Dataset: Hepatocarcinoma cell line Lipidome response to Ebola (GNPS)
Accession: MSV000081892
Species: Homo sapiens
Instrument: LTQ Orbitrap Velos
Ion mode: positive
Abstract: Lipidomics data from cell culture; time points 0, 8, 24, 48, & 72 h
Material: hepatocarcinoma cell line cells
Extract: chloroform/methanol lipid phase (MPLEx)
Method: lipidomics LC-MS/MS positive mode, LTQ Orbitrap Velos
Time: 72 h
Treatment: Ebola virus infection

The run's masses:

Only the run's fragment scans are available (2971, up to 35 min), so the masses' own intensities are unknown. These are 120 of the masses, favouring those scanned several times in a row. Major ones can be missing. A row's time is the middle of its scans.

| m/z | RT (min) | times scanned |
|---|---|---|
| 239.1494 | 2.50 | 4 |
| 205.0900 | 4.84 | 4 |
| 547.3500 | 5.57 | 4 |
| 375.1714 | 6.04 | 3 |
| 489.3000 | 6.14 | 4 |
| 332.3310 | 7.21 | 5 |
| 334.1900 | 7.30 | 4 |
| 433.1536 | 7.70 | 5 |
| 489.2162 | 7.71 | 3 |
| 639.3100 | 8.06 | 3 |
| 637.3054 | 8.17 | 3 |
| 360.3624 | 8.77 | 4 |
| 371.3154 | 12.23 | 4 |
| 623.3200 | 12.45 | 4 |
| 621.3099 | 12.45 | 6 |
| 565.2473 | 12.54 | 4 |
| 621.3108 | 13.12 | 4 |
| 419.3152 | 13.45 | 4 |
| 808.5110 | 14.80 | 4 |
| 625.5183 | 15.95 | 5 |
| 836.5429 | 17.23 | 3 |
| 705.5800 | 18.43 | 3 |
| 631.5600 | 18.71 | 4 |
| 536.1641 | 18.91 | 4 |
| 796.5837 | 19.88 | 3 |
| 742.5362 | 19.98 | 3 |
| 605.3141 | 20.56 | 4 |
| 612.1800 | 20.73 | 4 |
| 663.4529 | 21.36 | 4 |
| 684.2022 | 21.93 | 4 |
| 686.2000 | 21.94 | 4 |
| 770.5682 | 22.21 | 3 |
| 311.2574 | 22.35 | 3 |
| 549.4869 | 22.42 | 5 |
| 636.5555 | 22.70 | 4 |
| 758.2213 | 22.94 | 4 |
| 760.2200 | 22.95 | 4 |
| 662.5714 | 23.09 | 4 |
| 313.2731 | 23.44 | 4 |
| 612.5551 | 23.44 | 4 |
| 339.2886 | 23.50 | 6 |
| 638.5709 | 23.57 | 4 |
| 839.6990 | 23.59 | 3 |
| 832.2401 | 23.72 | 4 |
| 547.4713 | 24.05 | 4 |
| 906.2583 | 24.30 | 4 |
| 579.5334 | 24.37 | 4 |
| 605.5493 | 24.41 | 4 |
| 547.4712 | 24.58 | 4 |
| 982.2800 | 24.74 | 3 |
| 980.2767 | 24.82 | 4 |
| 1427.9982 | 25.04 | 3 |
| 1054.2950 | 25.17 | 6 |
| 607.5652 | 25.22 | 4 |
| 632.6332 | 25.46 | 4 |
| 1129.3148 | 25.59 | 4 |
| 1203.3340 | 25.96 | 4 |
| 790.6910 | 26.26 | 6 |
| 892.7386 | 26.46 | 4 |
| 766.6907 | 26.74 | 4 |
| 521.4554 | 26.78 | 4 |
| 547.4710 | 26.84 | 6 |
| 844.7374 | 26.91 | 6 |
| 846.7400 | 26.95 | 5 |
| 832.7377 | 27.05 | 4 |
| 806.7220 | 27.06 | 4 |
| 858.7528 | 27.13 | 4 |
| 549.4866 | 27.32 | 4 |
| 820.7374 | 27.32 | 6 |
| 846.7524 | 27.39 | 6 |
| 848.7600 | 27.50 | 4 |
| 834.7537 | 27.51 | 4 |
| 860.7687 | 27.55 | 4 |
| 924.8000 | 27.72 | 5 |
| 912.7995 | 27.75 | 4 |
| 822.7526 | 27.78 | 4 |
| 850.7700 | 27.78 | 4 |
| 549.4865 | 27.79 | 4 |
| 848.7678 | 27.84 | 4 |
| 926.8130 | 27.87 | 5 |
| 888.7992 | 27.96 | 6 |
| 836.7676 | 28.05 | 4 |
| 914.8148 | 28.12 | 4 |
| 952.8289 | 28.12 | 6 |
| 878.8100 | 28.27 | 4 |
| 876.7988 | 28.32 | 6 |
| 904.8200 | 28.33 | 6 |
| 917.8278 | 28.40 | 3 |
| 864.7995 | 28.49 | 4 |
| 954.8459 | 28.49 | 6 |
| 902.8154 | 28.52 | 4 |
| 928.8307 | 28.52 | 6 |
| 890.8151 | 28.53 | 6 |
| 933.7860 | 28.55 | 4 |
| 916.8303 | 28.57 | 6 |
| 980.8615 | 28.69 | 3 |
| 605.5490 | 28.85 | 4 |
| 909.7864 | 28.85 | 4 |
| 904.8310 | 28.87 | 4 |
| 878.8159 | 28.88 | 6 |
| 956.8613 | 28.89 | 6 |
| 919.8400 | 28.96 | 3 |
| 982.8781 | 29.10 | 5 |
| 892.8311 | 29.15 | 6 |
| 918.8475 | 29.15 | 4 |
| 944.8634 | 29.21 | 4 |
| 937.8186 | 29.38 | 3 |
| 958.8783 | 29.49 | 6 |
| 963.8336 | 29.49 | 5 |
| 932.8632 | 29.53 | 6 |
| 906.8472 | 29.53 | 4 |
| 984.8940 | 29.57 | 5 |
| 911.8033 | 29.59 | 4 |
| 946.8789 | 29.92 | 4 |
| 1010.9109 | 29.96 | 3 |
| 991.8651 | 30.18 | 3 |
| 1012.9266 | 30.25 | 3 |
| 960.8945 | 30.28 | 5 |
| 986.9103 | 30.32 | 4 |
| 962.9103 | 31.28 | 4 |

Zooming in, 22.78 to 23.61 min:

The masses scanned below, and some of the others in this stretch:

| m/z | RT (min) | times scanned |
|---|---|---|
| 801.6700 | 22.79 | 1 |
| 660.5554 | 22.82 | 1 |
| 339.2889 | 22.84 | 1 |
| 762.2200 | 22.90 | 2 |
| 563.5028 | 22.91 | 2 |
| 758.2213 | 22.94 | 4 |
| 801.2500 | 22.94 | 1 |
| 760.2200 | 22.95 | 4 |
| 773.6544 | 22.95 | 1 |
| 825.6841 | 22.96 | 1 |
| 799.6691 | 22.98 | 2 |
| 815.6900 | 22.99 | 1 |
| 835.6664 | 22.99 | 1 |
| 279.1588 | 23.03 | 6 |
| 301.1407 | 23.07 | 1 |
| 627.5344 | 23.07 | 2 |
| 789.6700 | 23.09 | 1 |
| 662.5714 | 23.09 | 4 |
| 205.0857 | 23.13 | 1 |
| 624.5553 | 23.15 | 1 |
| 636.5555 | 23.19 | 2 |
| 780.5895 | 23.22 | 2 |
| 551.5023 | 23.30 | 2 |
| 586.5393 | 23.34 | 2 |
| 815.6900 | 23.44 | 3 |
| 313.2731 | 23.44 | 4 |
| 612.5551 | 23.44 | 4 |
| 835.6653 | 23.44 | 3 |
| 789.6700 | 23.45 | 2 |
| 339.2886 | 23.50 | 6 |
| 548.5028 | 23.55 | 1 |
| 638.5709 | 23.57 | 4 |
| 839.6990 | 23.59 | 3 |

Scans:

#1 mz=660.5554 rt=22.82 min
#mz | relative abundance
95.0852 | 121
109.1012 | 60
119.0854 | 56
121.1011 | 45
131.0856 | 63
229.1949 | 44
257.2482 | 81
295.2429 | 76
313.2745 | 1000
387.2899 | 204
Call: Tentative composition C41H74NO5+.
Assigned peaks: m/z 95.0852 C7H11+ | m/z 109.1012 C8H13+ | m/z 119.0854 C9H11+ | m/z 121.1011 C9H13+ | m/z 131.0856 C10H11+ | m/z 229.1949 C17H25+ | m/z 257.2482 C16H33O2+ | m/z 295.2429 C22H31+ | m/z 313.2745 C19H37O3+ | m/z 387.2899 C25H39O3+

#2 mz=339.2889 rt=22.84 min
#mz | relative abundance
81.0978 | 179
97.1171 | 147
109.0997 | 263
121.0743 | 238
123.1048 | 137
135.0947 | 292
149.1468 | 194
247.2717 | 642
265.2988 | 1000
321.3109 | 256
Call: The ion is C21H39O3+. A better scan would help confirm this. Some main peaks are unassigned, so the spectrum may be mixed.

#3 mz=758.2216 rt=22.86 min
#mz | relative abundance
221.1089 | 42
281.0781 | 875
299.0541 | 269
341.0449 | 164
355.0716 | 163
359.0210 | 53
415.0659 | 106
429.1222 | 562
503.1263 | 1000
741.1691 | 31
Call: Likely siloxane background ion. A better scan would help confirm this.

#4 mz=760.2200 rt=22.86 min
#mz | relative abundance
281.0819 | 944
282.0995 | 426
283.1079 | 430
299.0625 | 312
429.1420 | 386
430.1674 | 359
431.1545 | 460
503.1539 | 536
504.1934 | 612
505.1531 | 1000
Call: Likely siloxane background ion. A better scan would help confirm this.

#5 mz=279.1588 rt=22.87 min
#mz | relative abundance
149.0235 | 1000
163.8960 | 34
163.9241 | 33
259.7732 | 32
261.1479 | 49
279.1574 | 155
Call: Likely formula C16H22O4 ([M+H]+, ion C16H23O4+). Class: Benzene and substituted derivatives.
Assigned peaks: m/z 149.0235 C8H5O3+ (loss of C8H18O) | m/z 261.1479 C16H21O3+ (loss of H2O) | m/z 279.1574 C16H23O4+ (precursor)
Possible structures for C16H22O4 [M+H]+ (probability): 18% Dibutyl phthalate, CCCCOC(=O)c1ccccc1C(=O)OCCCC | 7% Diisobutyl phthalate, CC(C)COC(=O)c1ccccc1C(=O)OCC(C)C | 5% Octyl hydrogen phthalate, CCCCCCCCOC(=O)c1ccccc1C(=O)O | 70% something else

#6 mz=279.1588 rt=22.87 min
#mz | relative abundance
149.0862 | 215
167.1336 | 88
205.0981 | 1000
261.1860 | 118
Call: The ion is C16H23O4+. A better scan would help confirm this. Some main peaks are unassigned, so the spectrum may be mixed.

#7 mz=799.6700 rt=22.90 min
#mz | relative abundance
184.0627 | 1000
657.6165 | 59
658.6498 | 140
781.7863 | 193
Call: Tentatively the lipid SM 41:2;O2 (C46H91N2O6P, [M+H]+). A better scan would help confirm this.
Assigned peaks: m/z 184.0627 C11H8N2O+• | m/z 658.6498 C44H84NO2+ (loss of C2H8NO4P)

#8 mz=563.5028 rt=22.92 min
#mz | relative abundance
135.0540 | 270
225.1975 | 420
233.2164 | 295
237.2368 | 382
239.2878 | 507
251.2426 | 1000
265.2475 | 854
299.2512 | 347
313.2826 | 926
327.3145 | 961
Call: Tentative composition C36H67O4+. Some main peaks are unassigned, so the spectrum may be mixed.

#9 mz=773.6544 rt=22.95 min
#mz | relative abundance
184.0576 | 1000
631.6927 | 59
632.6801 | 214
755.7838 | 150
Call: Tentative composition C44H90N2O6P+. A better scan would help confirm this. Some main peaks are unassigned, so the spectrum may be mixed.

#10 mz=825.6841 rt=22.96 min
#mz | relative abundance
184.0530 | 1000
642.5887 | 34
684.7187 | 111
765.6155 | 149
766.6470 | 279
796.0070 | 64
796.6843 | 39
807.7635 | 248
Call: Tentatively the lipid SM 43:3;O2 (C48H93N2O6P, [M+H]+). A better scan would help confirm this.
Assigned peaks: m/z 765.6155 C46H86O6P+ (loss of C2H8N2) | m/z 766.6470 C46H89NO5P+ (loss of C2H5NO)

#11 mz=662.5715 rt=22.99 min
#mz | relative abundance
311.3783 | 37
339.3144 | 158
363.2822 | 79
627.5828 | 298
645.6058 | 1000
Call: Tentative composition C41H76NO5+. A better scan would help confirm this. Some main peaks are unassigned, so the spectrum may be mixed.

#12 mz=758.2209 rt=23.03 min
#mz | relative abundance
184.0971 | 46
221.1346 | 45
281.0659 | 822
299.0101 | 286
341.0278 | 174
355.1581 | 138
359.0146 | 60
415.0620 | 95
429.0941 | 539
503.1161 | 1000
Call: Likely siloxane background ion. A better scan would help confirm this.

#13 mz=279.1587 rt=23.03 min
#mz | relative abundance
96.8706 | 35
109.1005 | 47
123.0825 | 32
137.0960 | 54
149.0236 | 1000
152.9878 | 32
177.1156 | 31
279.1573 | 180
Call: [M+H]+ of C16H22O4; a weak lead is Dibutyl phthalate, CCCCOC(=O)c1ccccc1C(=O)OCCCC or something close to it. Class: Benzene and substituted derivatives.
Assigned peaks: m/z 109.1005 C8H13+ (loss of C8H10O4) | m/z 137.0960 C9H13O+ (loss of C7H10O3) | m/z 149.0236 C8H5O3+ (loss of C8H18O) | m/z 279.1573 C16H23O4+ (precursor)

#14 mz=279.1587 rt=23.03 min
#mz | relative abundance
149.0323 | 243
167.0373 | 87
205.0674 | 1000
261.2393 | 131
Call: The ion is C16H23O4+. A better scan would help confirm this. Some main peaks are unassigned, so the spectrum may be mixed.

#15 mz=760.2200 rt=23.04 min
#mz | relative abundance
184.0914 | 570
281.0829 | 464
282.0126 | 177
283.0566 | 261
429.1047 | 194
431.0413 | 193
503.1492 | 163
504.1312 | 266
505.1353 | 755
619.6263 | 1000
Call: Likely siloxane background ion. A better scan would help confirm this.

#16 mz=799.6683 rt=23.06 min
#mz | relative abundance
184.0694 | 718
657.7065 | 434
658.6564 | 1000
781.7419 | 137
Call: Tentative composition C46H92N2O6P+.

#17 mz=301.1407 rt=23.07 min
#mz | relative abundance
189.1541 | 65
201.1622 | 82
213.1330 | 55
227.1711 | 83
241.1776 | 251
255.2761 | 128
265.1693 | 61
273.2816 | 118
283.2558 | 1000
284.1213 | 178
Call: Tentative composition C16H22NaO4+. Some main peaks are unassigned, so the spectrum may be mixed.

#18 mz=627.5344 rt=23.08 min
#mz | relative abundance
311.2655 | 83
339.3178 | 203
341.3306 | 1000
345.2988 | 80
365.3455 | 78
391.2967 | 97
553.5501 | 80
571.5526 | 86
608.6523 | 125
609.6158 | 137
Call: Tentative composition C41H71O4+. Some main peaks are unassigned, so the spectrum may be mixed.

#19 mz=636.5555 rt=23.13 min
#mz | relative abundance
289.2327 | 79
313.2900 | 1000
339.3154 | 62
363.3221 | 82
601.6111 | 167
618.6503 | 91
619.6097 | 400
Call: Likely formula C39H70O5 ([M+NH4]+, ion C39H74NO5+). A better scan would help confirm this.
Assigned peaks: m/z 313.2900 C23H37+

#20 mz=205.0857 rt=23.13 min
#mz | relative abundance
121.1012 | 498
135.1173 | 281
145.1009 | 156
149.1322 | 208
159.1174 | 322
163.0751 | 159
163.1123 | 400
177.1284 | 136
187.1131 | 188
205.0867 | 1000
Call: The ion is C12H13O3+. A better scan would help confirm this.

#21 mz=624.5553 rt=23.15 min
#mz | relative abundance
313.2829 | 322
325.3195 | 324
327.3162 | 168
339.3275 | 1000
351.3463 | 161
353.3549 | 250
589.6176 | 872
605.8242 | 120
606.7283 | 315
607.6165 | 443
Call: Tentative composition C38H74NO5+. Some main peaks are unassigned, so the spectrum may be mixed.

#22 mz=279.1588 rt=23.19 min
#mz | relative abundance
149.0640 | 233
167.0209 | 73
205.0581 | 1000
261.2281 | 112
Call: The ion is C16H23O4+. A better scan would help confirm this. Some main peaks are unassigned, so the spectrum may be mixed.

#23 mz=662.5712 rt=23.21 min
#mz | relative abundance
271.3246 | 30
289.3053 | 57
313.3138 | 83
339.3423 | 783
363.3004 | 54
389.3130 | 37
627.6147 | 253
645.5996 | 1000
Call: Likely inorganic or metal-containing ion.

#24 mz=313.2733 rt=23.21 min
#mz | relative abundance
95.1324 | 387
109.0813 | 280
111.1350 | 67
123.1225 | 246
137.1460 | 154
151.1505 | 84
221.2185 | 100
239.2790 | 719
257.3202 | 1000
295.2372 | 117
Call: Tentative composition C19H37O3+. A better scan would help confirm this. Some main peaks are unassigned, so the spectrum may be mixed.

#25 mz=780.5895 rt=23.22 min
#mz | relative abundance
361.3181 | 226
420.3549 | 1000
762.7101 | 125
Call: The ion is C45H83NO7P+. A better scan would help confirm this.

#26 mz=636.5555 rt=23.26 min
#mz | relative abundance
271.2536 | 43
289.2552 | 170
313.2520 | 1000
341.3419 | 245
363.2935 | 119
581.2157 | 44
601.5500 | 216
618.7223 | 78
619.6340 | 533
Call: Tentative composition C39H74NO5+.
Assigned peaks: m/z 313.2520 C22H33O+ | m/z 341.3419 C22H45O2+

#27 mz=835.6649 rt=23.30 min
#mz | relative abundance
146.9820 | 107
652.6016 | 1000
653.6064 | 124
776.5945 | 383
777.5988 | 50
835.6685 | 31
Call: [M+Na]+ of SM 42:2;O2, C47H93N2O6P.
Assigned peaks: m/z 146.9820 C2H5NaO4P+ | m/z 776.5945 C44H84NNaO6P+ (loss of C3H9N) | m/z 835.6685 C47H93N2NaO6P+ (precursor)

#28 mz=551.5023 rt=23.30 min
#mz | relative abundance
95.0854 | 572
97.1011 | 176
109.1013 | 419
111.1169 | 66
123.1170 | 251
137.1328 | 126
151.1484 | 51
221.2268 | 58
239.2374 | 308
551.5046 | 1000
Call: The ion is C35H67O4+. Class: Glycerolipids.
Assigned peaks: m/z 95.0854 C7H11+ | m/z 97.1011 C7H13+ | m/z 109.1013 C8H13+ | m/z 111.1169 C8H15+ | m/z 123.1170 C9H15+ | m/z 137.1328 C10H17+ | m/z 151.1484 C11H19+ | m/z 221.2268 C16H29+ | m/z 239.2374 C16H31O+ | m/z 551.5046 C35H67O4+ (precursor)

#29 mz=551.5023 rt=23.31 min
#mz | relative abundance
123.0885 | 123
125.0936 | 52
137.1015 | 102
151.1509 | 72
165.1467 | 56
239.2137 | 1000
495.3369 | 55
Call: The ion is C35H67O4+. A better scan would help confirm this. Some main peaks are unassigned, so the spectrum may be mixed.

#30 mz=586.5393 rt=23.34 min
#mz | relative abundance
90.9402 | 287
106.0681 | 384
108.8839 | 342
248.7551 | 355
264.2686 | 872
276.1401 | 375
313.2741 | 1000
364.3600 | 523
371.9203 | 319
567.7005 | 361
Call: The ion is C35H72NO5+.

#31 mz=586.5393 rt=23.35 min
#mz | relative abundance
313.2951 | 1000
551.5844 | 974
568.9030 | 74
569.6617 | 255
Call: The ion is C35H72NO5+. A better scan would help confirm this. Some main peaks are unassigned, so the spectrum may be mixed.

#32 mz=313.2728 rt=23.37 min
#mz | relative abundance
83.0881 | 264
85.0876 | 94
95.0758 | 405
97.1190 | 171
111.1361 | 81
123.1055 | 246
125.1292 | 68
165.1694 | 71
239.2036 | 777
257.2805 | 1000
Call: The ion is C19H37O3+. A better scan would help confirm this. Some main peaks are unassigned, so the spectrum may be mixed.

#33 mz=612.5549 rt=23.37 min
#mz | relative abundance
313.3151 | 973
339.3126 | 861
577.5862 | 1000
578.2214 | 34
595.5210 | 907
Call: Tentative composition C37H74NO5+.

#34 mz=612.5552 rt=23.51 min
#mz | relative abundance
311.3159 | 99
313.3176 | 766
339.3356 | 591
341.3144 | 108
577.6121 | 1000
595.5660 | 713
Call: Tentative composition C37H74NO5+. Some main peaks are unassigned, so the spectrum may be mixed.

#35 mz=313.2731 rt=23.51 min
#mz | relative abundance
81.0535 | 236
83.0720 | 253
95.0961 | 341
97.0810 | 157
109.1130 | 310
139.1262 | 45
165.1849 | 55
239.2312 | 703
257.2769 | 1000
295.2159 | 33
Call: Tentative composition C19H37O3+. A better scan would help confirm this. Some main peaks are unassigned, so the spectrum may be mixed.

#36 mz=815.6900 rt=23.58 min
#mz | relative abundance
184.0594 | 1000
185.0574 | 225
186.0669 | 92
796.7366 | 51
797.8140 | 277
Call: Tentative composition C47H94N2O6P+. The selected precursor is its M+2 isotope peak.

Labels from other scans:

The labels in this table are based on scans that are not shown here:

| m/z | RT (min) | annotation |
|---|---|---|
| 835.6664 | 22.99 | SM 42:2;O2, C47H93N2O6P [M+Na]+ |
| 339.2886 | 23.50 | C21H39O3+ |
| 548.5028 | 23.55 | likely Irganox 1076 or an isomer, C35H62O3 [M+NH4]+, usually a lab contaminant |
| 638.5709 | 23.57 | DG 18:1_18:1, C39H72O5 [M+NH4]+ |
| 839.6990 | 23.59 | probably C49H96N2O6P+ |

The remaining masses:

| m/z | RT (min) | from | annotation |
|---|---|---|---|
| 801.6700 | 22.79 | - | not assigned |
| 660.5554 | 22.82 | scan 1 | tentatively C41H74NO5+ |
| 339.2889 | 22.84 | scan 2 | probably C21H39O3+ (the spectrum may be mixed) |
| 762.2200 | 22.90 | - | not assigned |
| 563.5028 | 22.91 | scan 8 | tentatively C36H67O4+ (the spectrum may be mixed) |
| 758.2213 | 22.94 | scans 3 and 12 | probably a siloxane background ion |
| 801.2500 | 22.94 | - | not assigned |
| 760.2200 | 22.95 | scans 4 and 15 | probably a siloxane background ion |
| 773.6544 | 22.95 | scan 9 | tentatively C44H90N2O6P+ (the spectrum may be mixed) |
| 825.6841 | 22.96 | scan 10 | tentatively SM 43:3;O2, C48H93N2O6P [M+H]+ |
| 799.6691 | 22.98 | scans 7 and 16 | tentatively SM 41:2;O2, C46H91N2O6P [M+H]+ |
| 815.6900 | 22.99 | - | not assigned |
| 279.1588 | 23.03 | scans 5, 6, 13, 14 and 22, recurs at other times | tentatively Dibutyl phthalate or an isomer, C16H22O4 [M+H]+, usually a lab contaminant (perhaps background, or a peak's tail) |
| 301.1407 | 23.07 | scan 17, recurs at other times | tentatively C16H22NaO4+ (the spectrum may be mixed) (perhaps background, or a peak's tail) |
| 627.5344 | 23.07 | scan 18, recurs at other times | tentatively C41H71O4+ (the spectrum may be mixed) (perhaps background, or a peak's tail) |
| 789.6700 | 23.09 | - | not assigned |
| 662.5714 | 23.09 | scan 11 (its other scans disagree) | tentatively C41H76NO5+ (the spectrum may be mixed) |
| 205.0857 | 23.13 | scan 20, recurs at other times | probably C12H13O3+ (perhaps background, or a peak's tail) |
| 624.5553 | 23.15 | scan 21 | tentatively C38H74NO5+ (the spectrum may be mixed) |
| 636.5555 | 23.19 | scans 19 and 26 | probably C39H70O5 [M+NH4]+ |
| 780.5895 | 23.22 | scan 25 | probably C45H83NO7P+ |
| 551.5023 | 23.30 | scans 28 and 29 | C35H67O4+ |
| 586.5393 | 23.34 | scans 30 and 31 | probably C35H72NO5+ |
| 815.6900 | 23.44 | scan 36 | perhaps an isotope peak of C47H94N2O6P+ |
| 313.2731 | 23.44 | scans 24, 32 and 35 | tentatively C19H37O3+ (the spectrum may be mixed) |
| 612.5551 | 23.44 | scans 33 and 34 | tentatively C37H74NO5+ |
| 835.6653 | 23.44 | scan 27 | SM 42:2;O2, C47H93N2O6P [M+Na]+ |
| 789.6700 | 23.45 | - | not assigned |